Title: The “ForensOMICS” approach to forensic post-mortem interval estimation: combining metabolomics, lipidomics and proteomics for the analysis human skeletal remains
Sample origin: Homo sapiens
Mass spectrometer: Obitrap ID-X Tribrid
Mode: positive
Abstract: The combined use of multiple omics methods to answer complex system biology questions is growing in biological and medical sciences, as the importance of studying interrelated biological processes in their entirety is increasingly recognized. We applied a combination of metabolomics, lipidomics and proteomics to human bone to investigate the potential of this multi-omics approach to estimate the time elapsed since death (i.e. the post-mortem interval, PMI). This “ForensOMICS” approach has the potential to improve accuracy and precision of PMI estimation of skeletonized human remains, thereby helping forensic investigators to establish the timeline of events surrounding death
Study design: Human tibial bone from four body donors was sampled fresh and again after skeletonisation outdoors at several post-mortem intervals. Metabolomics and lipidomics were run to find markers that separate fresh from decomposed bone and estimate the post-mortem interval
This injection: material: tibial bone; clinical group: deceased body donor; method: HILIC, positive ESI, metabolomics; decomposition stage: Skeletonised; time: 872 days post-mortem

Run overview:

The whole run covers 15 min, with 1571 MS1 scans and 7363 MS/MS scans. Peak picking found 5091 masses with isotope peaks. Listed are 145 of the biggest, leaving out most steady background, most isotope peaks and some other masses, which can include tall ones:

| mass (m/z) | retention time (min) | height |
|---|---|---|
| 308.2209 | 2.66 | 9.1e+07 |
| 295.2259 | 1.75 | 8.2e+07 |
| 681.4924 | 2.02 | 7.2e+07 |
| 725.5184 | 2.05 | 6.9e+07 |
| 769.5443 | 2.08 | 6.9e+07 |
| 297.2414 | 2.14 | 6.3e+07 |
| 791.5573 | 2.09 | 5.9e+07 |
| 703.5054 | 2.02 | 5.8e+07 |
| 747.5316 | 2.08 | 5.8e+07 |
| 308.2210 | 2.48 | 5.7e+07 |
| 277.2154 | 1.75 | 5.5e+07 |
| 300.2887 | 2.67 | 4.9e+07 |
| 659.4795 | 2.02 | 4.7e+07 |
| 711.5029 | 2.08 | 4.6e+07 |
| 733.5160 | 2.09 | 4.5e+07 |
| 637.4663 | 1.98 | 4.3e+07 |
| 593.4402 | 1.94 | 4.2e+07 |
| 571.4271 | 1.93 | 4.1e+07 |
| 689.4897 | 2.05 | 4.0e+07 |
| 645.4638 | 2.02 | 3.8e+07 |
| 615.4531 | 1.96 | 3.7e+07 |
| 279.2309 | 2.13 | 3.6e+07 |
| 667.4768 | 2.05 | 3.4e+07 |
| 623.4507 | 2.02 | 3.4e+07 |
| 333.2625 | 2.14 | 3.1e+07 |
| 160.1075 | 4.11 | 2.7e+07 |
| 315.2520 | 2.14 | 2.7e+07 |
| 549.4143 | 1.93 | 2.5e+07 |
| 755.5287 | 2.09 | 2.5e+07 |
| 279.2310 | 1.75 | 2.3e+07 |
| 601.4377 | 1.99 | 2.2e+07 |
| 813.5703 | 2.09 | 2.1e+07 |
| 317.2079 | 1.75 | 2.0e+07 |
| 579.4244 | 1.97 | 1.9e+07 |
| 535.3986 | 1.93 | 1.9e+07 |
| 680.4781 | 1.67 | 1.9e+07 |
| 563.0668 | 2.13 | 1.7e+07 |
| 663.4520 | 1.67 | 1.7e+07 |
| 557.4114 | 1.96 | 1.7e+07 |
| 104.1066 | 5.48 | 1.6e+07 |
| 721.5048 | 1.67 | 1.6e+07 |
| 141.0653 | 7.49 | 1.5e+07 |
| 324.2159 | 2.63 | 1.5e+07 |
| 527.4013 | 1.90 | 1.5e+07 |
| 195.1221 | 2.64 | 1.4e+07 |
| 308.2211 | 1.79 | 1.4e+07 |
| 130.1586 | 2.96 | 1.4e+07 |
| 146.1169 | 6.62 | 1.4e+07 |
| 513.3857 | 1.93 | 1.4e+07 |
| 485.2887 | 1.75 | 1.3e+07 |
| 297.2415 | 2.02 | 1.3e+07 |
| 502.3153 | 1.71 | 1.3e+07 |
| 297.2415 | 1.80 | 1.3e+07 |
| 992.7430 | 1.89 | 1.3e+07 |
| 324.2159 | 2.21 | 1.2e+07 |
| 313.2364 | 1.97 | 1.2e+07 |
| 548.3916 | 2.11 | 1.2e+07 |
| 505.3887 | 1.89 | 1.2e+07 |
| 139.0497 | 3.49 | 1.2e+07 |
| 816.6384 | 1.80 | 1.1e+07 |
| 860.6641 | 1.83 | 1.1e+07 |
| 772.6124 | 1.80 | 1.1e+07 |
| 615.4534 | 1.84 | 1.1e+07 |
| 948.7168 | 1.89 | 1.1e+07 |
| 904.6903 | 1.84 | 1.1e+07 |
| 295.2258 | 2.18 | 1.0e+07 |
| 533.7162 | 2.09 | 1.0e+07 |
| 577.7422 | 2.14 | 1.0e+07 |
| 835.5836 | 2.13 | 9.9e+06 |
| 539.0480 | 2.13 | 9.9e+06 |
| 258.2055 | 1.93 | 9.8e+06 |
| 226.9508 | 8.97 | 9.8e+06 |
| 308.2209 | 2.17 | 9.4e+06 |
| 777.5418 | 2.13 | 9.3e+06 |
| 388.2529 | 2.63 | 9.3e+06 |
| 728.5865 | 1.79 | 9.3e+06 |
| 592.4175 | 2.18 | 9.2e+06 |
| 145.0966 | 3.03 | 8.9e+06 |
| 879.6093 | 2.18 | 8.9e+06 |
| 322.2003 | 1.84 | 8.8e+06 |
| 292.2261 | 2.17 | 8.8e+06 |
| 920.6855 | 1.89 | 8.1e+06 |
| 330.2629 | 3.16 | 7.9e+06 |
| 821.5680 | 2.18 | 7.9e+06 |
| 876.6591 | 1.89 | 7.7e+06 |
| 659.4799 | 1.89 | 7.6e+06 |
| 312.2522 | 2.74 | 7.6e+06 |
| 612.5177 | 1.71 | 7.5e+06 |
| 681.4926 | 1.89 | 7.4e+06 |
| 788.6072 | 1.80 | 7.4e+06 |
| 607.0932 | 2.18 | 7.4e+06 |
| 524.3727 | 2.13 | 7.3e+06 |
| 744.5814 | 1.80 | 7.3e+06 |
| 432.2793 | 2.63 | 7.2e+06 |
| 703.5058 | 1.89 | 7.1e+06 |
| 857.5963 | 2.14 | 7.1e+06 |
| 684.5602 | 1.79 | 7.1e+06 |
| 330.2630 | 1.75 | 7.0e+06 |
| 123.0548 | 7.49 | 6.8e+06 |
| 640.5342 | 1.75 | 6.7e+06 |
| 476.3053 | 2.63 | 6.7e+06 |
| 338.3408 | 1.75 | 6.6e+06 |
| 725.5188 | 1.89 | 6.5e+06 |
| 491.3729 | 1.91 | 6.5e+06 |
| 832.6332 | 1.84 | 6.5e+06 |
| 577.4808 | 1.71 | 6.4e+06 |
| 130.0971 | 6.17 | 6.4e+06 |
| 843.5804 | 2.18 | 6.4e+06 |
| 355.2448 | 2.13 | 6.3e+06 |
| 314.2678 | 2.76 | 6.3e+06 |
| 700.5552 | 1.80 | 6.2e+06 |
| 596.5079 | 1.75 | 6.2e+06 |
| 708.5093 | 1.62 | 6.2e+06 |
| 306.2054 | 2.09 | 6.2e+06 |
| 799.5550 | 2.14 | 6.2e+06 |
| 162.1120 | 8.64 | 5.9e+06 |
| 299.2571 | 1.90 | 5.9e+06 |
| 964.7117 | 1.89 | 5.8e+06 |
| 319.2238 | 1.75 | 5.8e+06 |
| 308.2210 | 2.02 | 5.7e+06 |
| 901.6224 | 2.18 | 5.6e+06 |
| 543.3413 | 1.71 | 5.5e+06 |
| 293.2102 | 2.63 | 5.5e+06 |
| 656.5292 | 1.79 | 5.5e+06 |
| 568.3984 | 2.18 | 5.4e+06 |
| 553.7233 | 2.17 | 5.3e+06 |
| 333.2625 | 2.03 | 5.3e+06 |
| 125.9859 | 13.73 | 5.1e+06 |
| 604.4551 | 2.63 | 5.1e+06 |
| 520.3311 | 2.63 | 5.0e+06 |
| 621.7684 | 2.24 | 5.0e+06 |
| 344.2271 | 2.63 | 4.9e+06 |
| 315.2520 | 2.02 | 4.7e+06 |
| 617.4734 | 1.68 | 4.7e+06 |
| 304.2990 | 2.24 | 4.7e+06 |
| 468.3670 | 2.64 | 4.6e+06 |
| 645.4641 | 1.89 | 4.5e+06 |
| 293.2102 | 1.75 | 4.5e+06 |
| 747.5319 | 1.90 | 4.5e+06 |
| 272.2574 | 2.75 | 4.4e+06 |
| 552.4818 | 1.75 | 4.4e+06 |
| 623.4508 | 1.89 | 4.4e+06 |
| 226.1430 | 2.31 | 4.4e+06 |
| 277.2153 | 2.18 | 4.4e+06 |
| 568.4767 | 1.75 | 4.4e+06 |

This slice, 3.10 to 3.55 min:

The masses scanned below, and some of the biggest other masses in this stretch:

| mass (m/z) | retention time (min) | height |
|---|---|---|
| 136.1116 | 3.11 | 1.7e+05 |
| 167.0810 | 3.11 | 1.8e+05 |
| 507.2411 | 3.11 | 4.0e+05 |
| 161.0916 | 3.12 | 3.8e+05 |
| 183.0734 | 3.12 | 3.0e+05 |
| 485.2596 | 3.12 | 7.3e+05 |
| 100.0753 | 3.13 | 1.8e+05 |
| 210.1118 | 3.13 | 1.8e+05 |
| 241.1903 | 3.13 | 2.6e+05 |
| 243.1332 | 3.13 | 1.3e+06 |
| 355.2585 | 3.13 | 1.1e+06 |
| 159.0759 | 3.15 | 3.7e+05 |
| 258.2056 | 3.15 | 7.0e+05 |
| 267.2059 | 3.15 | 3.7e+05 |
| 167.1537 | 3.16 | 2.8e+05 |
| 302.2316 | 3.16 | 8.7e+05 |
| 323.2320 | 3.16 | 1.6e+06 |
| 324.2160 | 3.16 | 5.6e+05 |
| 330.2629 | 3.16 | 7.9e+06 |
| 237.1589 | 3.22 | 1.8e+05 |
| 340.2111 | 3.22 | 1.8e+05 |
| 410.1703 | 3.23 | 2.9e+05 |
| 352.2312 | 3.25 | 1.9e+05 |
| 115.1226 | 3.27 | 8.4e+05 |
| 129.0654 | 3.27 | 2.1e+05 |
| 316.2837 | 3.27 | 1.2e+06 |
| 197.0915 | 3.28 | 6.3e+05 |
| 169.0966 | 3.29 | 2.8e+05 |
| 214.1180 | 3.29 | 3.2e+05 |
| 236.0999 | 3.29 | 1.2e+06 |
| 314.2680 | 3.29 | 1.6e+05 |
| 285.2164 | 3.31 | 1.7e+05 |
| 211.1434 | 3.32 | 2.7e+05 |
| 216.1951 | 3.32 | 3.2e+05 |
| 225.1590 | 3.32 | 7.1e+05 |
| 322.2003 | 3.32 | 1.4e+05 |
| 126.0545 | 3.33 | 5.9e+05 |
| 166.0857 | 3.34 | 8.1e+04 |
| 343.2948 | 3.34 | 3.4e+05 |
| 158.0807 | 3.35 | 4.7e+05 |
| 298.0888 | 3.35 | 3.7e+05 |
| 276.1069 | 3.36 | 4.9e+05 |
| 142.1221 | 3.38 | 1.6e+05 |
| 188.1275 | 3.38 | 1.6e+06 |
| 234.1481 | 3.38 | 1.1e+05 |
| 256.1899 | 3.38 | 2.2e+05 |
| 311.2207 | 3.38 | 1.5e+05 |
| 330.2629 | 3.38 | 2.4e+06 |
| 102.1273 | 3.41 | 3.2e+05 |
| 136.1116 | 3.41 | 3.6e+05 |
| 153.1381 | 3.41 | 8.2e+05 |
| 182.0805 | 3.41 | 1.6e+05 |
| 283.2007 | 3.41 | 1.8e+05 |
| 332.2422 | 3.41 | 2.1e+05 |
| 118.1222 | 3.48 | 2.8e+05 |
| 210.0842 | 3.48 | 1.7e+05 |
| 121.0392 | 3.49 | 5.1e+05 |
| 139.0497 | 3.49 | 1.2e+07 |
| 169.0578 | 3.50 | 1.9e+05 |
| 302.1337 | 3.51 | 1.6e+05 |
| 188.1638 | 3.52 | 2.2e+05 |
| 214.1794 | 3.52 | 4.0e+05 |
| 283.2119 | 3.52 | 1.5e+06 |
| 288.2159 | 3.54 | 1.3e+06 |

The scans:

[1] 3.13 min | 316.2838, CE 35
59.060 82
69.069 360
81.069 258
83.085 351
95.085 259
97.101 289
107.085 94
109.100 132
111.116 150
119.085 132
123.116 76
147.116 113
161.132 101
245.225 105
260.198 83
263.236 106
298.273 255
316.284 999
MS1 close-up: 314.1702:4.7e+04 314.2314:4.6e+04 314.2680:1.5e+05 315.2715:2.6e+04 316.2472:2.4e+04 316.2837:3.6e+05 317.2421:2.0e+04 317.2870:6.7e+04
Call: The ion is C18H38NO3+.
Peak assignments:
69.069 C5H9+
81.069 C6H9+
83.085 C6H11+
95.085 C7H11+
97.101 C7H13+
107.085 C8H11+
109.100 C8H13+
111.116 C8H15+
119.085 C9H11+
123.116 C9H15+
147.116 C11H15+
161.132 C12H17+
245.225 C18H29+
263.236 C18H31O+
298.273 C18H36NO2+
316.284 C18H38NO3+ (precursor)

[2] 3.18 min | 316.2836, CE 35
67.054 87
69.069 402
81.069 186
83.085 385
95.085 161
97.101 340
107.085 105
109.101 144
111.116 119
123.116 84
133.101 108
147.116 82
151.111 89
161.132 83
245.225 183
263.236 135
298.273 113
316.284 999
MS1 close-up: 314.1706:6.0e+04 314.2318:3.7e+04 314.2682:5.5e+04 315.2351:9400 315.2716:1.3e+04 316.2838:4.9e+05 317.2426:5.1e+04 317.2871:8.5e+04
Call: The ion is C18H38NO3+.
Peak assignments:
67.054 C5H7+
69.069 C5H9+
81.069 C6H9+
83.085 C6H11+
95.085 C7H11+
97.101 C7H13+
107.085 C8H11+
109.101 C8H13+
111.116 C8H15+
123.116 C9H15+
133.101 C10H13+
147.116 C11H15+
151.111 C10H15O+
161.132 C12H17+
245.225 C18H29+
263.236 C18H31O+
298.273 C18H36NO2+
316.284 C18H38NO3+ (precursor)

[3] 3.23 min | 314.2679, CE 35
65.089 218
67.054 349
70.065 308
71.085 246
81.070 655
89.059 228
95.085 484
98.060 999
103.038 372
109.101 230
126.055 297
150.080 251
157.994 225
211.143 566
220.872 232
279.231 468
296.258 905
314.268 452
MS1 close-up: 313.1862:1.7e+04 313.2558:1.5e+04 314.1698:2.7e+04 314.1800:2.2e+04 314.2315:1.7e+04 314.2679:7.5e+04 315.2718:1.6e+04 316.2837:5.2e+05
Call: The ion is C18H36NO3+.
Peak assignments:
67.054 C5H7+
70.065 C4H8N+
71.085 C5H11+
81.070 C6H9+
95.085 C7H11+
98.060 C5H8NO+
103.038 C4H7O3+
109.101 C8H13+
126.055 C6H8NO2+
279.231 C18H31O2+
296.258 C18H34NO2+
314.268 C18H36NO3+ (precursor)

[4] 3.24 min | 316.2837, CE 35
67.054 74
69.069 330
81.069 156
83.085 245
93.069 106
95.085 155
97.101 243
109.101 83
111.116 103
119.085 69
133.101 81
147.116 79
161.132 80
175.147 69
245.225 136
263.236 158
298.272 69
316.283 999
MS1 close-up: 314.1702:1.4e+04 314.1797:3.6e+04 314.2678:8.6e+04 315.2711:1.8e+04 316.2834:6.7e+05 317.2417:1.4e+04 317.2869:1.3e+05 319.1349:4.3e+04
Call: The ion is C18H38NO3+.
Peak assignments:
67.054 C5H7+
69.069 C5H9+
81.069 C6H9+
83.085 C6H11+
93.069 C7H9+
95.085 C7H11+
97.101 C7H13+
109.101 C8H13+
111.116 C8H15+
119.085 C9H11+
133.101 C10H13+
147.116 C11H15+
161.132 C12H17+
245.225 C18H29+
263.236 C18H31O+
298.272 C18H36NO2+
316.283 C18H38NO3+ (precursor)

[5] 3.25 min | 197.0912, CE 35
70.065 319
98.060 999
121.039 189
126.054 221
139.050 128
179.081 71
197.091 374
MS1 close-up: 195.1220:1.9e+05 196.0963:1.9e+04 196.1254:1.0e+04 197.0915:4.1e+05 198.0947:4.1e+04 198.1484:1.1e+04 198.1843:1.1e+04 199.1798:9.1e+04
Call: The ion is C9H13N2O3+.
Peak assignments:
70.065 C4H8N+
98.060 C5H8NO+
121.039 C6H5N2O+
126.054 C6H8NO2+
139.050 C6H7N2O2+
179.081 C9H11N2O2+
197.091 C9H13N2O3+ (precursor)
Chance of each structure for C9H14N2O4 [M+H-H2O]+:
2-[[2-(2-oxopyrrolidin-1-yl)acetyl]amino]propanoic acid, CC(NC(=O)CN1CCCC1=O)C(=O)O: 0.23
none of these: 0.77

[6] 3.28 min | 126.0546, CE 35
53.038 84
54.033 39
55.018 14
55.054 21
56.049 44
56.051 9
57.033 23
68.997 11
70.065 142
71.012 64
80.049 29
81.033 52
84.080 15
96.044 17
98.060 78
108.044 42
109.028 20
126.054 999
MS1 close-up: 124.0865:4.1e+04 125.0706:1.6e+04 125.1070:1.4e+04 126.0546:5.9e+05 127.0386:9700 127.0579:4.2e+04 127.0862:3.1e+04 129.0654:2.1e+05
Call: The ion is C6H8NO2+.
Peak assignments:
53.038 C4H5+
54.033 C3H4N+
55.018 C3H3O+
55.054 C4H7+
56.049 C3H6N+
57.033 C3H5O+
68.997 C3HO2+
70.065 C4H8N+
71.012 C3H3O2+
80.049 C5H6N+
81.033 C5H5O+
96.044 C5H6NO+
98.060 C5H8NO+
108.044 C6H6NO+
109.028 C6H5O2+
126.054 C6H8NO2+ (precursor)

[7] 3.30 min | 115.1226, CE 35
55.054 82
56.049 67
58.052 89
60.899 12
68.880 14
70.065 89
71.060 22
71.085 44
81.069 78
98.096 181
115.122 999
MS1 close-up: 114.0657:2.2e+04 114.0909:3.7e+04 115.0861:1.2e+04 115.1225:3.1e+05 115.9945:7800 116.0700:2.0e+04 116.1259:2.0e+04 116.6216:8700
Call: Likely formula C6H14N2 ([M+H]+, ion C6H15N2+). Class: Organonitrogen compounds.
Peak assignments:
55.054 C4H7+
56.049 C3H6N+
70.065 C4H8N+
71.060 C3H7N2+
71.085 C5H11+
98.096 C6H12N+
115.122 C6H15N2+ (precursor)
Chance of each structure for C6H14N2 [M+H]+:
hexanimidamide, CCCCCC(=N)N: 0.23
4-methylpentanimidamide, CC(C)CCC(=N)N: 0.05
none of these: 0.72

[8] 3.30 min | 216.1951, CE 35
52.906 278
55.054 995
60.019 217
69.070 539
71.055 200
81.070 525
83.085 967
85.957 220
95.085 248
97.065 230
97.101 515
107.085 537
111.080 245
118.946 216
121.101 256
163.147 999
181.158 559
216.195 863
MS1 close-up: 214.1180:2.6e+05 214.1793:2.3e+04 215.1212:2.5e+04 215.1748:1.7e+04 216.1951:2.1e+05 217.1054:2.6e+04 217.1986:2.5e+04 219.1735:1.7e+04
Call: The ion is C12H26NO2+.
Peak assignments:
55.054 C4H7+
69.070 C5H9+
81.070 C6H9+
83.085 C6H11+
95.085 C7H11+
97.065 C6H9O+
97.101 C7H13+
107.085 C8H11+
111.080 C7H11O+
121.101 C9H13+
163.147 C12H19+
181.158 C12H21O+
216.195 C12H26NO2+ (precursor)

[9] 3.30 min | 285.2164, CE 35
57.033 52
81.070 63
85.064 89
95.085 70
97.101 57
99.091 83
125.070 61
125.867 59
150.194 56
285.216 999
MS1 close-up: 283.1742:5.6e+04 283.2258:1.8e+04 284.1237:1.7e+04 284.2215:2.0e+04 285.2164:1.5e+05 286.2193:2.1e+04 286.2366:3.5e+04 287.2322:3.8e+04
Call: Ion formula probably C15H29N2O3+.
Peak assignments:
57.033 C3H5O+
81.070 C6H9+
85.064 C5H9O+
95.085 C7H11+
97.101 C7H13+
99.091 C5H11N2+
125.070 C6H9N2O+
285.216 C15H29N2O3+ (precursor)

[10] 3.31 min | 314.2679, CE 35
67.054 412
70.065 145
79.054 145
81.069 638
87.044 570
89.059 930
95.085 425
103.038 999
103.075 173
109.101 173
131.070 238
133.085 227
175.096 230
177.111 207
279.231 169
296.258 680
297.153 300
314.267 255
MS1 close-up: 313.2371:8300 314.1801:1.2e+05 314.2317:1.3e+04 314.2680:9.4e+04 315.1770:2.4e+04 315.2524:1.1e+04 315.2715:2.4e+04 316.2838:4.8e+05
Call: The ion is C18H36NO3+.
Peak assignments:
67.054 C5H7+
70.065 C4H8N+
79.054 C6H7+
81.069 C6H9+
87.044 C4H7O2+
95.085 C7H11+
103.038 C4H7O3+
103.075 C5H11O2+
109.101 C8H13+
131.070 C6H11O3+
279.231 C18H31O2+
296.258 C18H34NO2+
314.267 C18H36NO3+ (precursor)

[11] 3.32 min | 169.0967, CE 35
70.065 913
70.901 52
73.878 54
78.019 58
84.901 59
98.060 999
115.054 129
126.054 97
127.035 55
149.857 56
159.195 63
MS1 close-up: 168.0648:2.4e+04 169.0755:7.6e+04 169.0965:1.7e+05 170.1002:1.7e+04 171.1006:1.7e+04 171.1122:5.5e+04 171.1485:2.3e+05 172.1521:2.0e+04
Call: The ion is C8H13N2O2+.
Peak assignments:
70.065 C4H8N+
98.060 C5H8NO+
126.054 C6H8NO2+

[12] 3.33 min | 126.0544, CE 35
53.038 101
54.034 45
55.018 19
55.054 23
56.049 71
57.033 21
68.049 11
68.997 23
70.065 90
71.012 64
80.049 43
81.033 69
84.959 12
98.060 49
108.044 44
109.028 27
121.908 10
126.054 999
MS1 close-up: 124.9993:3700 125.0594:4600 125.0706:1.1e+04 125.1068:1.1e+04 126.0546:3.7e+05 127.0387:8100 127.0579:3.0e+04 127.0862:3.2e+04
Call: The ion is C6H8NO2+.
Peak assignments:
53.038 C4H5+
54.034 C3H4N+
55.018 C3H3O+
55.054 C4H7+
56.049 C3H6N+
57.033 C3H5O+
68.049 C4H6N+
68.997 C3HO2+
70.065 C4H8N+
71.012 C3H3O2+
80.049 C5H6N+
81.033 C5H5O+
98.060 C5H8NO+
108.044 C6H6NO+
109.028 C6H5O2+
126.054 C6H8NO2+ (precursor)

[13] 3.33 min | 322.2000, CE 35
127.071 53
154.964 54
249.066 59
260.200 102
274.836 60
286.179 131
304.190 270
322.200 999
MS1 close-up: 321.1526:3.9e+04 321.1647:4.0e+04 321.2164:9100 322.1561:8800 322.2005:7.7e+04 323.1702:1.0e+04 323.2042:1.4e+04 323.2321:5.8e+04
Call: The ion is C18H28NO4+.
Peak assignments:
260.200 C17H26NO+
286.179 C18H24NO2+
304.190 C18H26NO3+
322.200 C18H28NO4+ (precursor)
Chance of each structure for C18H27NO4 [M+H]+:
CC12CCC3C(CCC(=O)C3(C)CCC(=O)O)C1CCC(=O)N2: 0.27
4-(10-carboxydecylamino)benzoic acid, O=C(O)CCCCCCCCCCNc1ccc(C(=O)O)cc1: 0.09
none of these: 0.64

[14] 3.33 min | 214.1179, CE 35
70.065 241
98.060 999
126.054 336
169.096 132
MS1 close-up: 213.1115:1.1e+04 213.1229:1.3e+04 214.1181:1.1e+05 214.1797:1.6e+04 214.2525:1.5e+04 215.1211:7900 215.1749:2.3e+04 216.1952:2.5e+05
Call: Likely formula C9H15N3O3 ([M+H]+, ion C9H16N3O3+). Class: Carboxylic acids and derivatives.
Peak assignments:
70.065 C4H8N+
98.060 C5H8NO+
126.054 C6H8NO2+
169.096 C8H13N2O2+
Chance of each structure for C9H15N3O3 [M+H]+:
CC(NC(=O)C1CCCN1C=O)C(N)=O (in silico): 0.13
2-[[2-(2-oxopyrrolidin-1-yl)acetyl]amino]propanamide, CC(NC(=O)CN1CCCC1=O)C(N)=O: 0.08
none of these: 0.79

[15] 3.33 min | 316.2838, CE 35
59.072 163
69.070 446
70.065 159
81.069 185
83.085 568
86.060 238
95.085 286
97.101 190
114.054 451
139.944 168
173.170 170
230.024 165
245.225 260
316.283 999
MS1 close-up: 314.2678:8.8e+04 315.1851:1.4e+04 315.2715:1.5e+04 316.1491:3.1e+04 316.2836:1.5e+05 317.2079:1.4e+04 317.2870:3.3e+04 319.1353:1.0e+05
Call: The ion is C18H38NO3+.
Peak assignments:
69.070 C5H9+
70.065 C4H8N+
81.069 C6H9+
83.085 C6H11+
86.060 C4H8NO+
95.085 C7H11+
97.101 C7H13+
114.054 C5H8NO2+
245.225 C18H29+
316.283 C18H38NO3+ (precursor)

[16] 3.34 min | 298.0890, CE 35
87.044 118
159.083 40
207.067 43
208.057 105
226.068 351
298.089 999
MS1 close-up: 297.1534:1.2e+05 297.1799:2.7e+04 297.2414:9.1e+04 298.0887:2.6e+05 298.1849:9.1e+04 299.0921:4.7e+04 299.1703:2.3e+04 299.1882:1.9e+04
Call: The ion is C11H17NNaO7+.
Peak assignments:
87.044 C4H7O2+
208.057 C8H11NNaO4+
226.068 C8H13NNaO5+
298.089 C11H17NNaO7+ (precursor)
Chance of each structure for C11H17NO7 [M+Na]+:
CC(O)=NC1C2OCC(O2)C(O)C1OC(C)C(=O)O: 0.26
CC(=O)NC1C2COC(O2)C(O)C1OC(C)C(=O)O: 0.05
none of these: 0.69

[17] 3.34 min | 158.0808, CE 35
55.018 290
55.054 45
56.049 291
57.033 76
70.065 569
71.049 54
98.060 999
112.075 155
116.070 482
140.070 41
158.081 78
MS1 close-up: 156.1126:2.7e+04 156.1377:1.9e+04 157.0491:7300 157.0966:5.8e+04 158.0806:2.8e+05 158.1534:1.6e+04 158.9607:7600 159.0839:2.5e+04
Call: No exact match. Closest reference: 1-Acetylpiperidine-4-carboxylic acid, CC(=O)N1CCC(C(=O)O)CC1 ([M+H]+ 172.0968), shifted by -14.0157 (-CH2). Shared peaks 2, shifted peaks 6. So [M+H]+ of C7H11NO3. Most simply one CH2 fewer (demethylated form or lower homolog), position undetermined. The scaffold is a hypothesis.
Peak assignments:
55.018 C3H3O+
55.054 C4H7+
56.049 C3H6N+
70.065 C4H8N+
98.060 C5H8NO+
112.075 C6H10NO+
116.070 C5H10NO2+
140.070 C7H10NO2+
158.081 C7H12NO3+ (precursor)

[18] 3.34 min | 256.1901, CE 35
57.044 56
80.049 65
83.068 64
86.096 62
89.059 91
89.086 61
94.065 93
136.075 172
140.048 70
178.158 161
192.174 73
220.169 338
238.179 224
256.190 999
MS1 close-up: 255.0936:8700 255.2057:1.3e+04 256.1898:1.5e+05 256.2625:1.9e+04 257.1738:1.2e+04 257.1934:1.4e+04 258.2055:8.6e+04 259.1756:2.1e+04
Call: The ion is C14H26NO3+.
Peak assignments:
80.049 C5H6N+
86.096 C5H12N+
94.065 C6H8N+
136.075 C8H10NO+
178.158 C12H20N+
192.174 C13H22N+
220.169 C14H22NO+
238.179 C14H24NO2+
256.190 C14H26NO3+ (precursor)

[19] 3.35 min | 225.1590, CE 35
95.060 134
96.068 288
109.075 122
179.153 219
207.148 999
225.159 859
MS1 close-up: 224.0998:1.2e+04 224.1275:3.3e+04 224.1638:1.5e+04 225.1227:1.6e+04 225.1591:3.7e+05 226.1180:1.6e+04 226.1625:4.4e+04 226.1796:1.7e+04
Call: Likely formula C12H20N2O2 ([M+H]+, ion C12H21N2O2+).
Peak assignments:
95.060 C5H7N2+
109.075 C6H9N2+
179.153 C11H19N2+
207.148 C12H19N2O+
225.159 C12H21N2O2+ (precursor)
Chance of each structure for C12H20N2O2 [M+H]+:
8-(1-methylimidazol-2-yl)octanoic acid, Cn1ccnc1CCCCCCCC(=O)O: 0.15
none of these: 0.85

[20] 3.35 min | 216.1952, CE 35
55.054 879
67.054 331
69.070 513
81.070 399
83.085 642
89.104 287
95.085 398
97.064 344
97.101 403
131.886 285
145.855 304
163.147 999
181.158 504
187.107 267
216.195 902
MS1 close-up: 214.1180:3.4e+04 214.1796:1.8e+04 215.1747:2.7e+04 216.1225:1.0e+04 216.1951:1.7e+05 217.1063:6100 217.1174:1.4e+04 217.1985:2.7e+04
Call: The ion is C12H26NO2+.
Peak assignments:
55.054 C4H7+
67.054 C5H7+
69.070 C5H9+
81.070 C6H9+
83.085 C6H11+
95.085 C7H11+
97.064 C6H9O+
97.101 C7H13+
163.147 C12H19+
181.158 C12H21O+
216.195 C12H26NO2+ (precursor)

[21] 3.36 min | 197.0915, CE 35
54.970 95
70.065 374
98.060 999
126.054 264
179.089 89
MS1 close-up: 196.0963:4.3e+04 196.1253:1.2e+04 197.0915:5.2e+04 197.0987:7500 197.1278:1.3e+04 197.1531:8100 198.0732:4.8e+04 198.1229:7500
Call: Elutes with scan 14, and the two masses fit one molecule, C9H15N3O3, as [M+H]+ there and [M+H-NH3]+ here. So this ion is probably C9H13N2O3+.
Peak assignments:
70.065 C4H8N+
98.060 C5H8NO+
126.054 C6H8NO2+
Chance of each structure for C9H14N2O4 [M+H-H2O]+:
2-[[2-(2-oxopyrrolidin-1-yl)acetyl]amino]propanoic acid, CC(NC(=O)CN1CCCC1=O)C(=O)O: 0.23
none of these: 0.77

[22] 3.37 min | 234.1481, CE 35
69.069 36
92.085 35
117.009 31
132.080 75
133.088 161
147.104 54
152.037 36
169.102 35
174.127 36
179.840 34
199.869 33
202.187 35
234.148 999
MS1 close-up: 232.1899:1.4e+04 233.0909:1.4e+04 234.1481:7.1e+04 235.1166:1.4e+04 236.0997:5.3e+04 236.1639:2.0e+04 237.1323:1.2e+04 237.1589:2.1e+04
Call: The ion is C14H20NO2+.
Peak assignments:
69.069 C5H9+
132.080 C9H10N+
147.104 C10H13N+•
174.127 C12H16N+
234.148 C14H20NO2+ (precursor)

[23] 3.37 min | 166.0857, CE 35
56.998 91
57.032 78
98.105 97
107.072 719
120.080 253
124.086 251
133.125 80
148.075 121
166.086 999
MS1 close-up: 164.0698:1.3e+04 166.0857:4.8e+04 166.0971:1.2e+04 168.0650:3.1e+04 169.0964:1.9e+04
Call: Likely formula C9H11NO2 ([M+H]+, ion C9H12NO2+).
Peak assignments:
107.072 C7H9N+•
120.080 C8H10N+
148.075 C9H10NO+
166.086 C9H12NO2+ (precursor)

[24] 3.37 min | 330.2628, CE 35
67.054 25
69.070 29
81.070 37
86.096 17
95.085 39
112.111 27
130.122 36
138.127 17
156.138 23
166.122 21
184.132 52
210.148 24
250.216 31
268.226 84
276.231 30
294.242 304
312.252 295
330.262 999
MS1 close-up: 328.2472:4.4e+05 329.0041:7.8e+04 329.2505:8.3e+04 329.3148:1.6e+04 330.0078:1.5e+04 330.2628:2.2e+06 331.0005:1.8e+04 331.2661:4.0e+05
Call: Likely formula C18H35NO4 ([M+H]+, ion C18H36NO4+).
Peak assignments:
67.054 C5H7+
69.070 C5H9+
81.070 C6H9+
86.096 C5H12N+
95.085 C7H11+
112.111 C7H14N+
130.122 C7H16NO+
138.127 C9H16N+
156.138 C9H18NO+
166.122 C10H16NO+
184.132 C10H18NO2+
250.216 C16H28NO+
268.226 C16H30NO2+
276.231 C18H30NO+
294.242 C18H32NO2+
312.252 C18H34NO3+
330.262 C18H36NO4+ (precursor)

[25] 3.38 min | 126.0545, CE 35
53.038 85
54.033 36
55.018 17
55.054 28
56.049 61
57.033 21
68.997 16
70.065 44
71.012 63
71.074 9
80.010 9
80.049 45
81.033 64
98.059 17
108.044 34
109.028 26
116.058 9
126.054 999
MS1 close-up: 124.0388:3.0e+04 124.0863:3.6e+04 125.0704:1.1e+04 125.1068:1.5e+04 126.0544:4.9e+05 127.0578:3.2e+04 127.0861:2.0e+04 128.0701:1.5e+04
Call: The ion is C6H8NO2+.
Peak assignments:
53.038 C4H5+
54.033 C3H4N+
55.018 C3H3O+
55.054 C4H7+
56.049 C3H6N+
57.033 C3H5O+
68.997 C3HO2+
70.065 C4H8N+
71.012 C3H3O2+
80.049 C5H6N+
81.033 C5H5O+
98.059 C5H8NO+
108.044 C6H6NO+
109.028 C6H5O2+
126.054 C6H8NO2+ (precursor)

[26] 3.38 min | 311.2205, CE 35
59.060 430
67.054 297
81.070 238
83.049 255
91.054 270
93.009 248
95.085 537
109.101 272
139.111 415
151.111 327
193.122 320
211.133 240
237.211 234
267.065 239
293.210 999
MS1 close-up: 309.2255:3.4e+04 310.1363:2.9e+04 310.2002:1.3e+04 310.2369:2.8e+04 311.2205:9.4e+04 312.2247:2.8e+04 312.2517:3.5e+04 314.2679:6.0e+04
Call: Ion formula probably C18H31O4+.
Peak assignments:
67.054 C5H7+
81.070 C6H9+
83.049 C5H7O+
91.054 C7H7+
95.085 C7H11+
109.101 C8H13+
139.111 C9H15O+
151.111 C10H15O+
193.122 C12H17O2+
293.210 C18H29O3+

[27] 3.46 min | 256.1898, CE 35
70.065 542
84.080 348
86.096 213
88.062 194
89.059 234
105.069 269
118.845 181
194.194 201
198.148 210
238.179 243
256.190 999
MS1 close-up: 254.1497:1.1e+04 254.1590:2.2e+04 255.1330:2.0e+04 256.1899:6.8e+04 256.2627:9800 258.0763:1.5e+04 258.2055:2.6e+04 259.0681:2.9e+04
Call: Ion formula probably C14H26NO3+.
Peak assignments:
70.065 C4H8N+
84.080 C5H10N+
86.096 C5H12N+
105.069 C8H9+
198.148 C11H20NO2+
238.179 C14H24NO2+
256.190 C14H26NO3+ (precursor)

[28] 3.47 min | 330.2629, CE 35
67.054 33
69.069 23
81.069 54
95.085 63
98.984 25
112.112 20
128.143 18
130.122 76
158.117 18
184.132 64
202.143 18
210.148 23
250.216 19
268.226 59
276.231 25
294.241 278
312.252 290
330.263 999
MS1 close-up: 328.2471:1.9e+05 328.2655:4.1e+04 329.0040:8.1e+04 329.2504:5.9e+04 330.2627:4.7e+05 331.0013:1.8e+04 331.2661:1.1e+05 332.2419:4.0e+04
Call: Likely formula C18H35NO4 ([M+H]+, ion C18H36NO4+).
Peak assignments:
67.054 C5H7+
69.069 C5H9+
81.069 C6H9+
95.085 C7H11+
112.112 C7H14N+
128.143 C8H18N+
130.122 C7H16NO+
158.117 C8H16NO2+
184.132 C10H18NO2+
202.143 C10H20NO3+
250.216 C16H28NO+
268.226 C16H30NO2+
276.231 C18H30NO+
294.241 C18H32NO2+
312.252 C18H34NO3+
330.263 C18H36NO4+ (precursor)

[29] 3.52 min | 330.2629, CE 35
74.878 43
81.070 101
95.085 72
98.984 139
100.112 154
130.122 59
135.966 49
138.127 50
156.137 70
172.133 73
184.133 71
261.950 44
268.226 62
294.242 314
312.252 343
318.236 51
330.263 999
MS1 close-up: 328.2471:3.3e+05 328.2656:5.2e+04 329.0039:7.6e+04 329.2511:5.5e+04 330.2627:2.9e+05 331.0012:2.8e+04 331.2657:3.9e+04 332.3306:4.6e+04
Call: Likely formula C18H35NO4 ([M+H]+, ion C18H36NO4+).
Peak assignments:
81.070 C6H9+
95.085 C7H11+
100.112 C6H14N+
130.122 C7H16NO+
138.127 C9H16N+
156.137 C9H18NO+
172.133 C9H18NO2+
184.133 C10H18NO2+
268.226 C16H30NO2+
294.242 C18H32NO2+
312.252 C18H34NO3+
330.263 C18H36NO4+ (precursor)

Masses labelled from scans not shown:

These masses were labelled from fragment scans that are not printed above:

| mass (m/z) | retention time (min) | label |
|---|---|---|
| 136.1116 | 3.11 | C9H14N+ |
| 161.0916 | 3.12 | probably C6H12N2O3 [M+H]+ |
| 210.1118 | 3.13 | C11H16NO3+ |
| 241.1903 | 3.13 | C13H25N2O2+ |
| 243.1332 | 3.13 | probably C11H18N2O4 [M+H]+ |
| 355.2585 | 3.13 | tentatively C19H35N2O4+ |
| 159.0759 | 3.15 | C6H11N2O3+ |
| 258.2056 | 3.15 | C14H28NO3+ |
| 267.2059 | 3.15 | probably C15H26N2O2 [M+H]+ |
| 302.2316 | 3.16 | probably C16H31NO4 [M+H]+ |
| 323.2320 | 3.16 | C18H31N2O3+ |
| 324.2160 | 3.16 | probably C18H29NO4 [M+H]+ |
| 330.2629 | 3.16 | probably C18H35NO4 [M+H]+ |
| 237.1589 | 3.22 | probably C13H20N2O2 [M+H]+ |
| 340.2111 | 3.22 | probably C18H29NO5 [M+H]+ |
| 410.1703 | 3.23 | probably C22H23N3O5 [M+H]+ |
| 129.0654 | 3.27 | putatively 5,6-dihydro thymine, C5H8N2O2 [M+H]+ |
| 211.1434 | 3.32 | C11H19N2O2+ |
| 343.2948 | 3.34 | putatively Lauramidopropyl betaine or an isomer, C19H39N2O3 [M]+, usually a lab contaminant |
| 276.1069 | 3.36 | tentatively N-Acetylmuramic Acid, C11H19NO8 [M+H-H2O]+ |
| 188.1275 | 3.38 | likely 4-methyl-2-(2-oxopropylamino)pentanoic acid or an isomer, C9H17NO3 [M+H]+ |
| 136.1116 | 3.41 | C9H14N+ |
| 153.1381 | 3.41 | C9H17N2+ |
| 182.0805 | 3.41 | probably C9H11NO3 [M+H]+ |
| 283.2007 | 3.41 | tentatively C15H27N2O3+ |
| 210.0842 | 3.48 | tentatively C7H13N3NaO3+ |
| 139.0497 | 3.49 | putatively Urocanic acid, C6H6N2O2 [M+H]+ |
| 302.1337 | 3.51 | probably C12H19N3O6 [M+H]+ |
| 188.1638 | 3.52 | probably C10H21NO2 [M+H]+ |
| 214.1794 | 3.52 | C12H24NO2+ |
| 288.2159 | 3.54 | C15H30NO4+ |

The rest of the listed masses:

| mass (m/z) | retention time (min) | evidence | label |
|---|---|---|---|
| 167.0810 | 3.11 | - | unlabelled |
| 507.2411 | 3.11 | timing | probably [2M+Na]+ of the molecule that gives 243.1332 (C11H18N2O4) |
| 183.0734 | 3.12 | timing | probably [M+Na]+ of the molecule that gives 161.0916 (C6H12N2O3) |
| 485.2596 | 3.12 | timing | probably [2M+H]+ of the molecule that gives 243.1332 (C11H18N2O4) |
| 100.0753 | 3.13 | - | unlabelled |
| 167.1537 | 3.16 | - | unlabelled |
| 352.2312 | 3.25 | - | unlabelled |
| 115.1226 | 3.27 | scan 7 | probably C6H14N2 [M+H]+ |
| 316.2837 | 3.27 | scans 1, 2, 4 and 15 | C18H38NO3+ |
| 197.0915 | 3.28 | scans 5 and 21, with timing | probably [M+H-NH3]+ of the molecule that gives 214.1180 (C9H15N3O3) |
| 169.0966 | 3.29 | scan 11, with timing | C8H13N2O2+, probably an in-source fragment of the molecule that gives 214.1180 (C9H15N3O3) |
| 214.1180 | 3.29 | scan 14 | probably C9H15N3O3 [M+H]+ |
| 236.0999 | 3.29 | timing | probably [M+Na]+ of the molecule that gives 214.1180 (C9H15N3O3) |
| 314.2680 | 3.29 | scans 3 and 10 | C18H36NO3+ |
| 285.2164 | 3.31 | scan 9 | tentatively C15H29N2O3+ |
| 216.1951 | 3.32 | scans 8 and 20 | C12H26NO2+ |
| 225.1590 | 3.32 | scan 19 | probably C12H20N2O2 [M+H]+ |
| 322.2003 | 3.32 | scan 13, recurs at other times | C18H28NO4+ (perhaps background, or a peak's tail) |
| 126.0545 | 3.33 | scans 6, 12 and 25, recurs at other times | C6H8NO2+ (perhaps background, or a peak's tail) |
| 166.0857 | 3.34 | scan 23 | probably C9H11NO2 [M+H]+ |
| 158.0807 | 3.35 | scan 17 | probably C7H11NO3 [M+H]+ |
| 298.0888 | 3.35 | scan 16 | C11H17NNaO7+ |
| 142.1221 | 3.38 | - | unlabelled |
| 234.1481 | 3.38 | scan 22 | C14H20NO2+ |
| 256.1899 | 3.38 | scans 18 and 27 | C14H26NO3+ |
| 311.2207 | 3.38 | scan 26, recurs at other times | tentatively C18H31O4+ (perhaps background, or a peak's tail) |
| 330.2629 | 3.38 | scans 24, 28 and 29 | probably C18H35NO4 [M+H]+ |
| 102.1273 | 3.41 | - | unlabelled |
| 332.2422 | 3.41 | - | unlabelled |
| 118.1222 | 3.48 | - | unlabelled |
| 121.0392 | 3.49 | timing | probably [M+H-H2O]+ of the molecule that gives 139.0497 (putatively Urocanic acid) |
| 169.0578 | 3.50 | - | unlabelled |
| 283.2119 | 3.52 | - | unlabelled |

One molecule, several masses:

- At 3.12 min, 2 masses probably come from one molecule, C6H12N2O3: 161.0916 [M+H]+ and 183.0734 [M+Na]+.
- At 3.13 min, 3 masses probably come from one molecule, C11H18N2O4: 243.1332 [M+H]+, 485.2596 [2M+H]+ and 507.2411 [2M+Na]+.
- At 3.29 min, 4 masses probably come from one molecule, C9H15N3O3: 214.1180 [M+H]+, 236.0999 [M+Na]+, 197.0915 [M+H-NH3]+ and 169.0966 fragment.
- At 3.49 min, 2 masses probably come from one molecule, putatively Urocanic acid (C6H6N2O2): 139.0497 [M+H]+ and 121.0392 [M+H-H2O]+.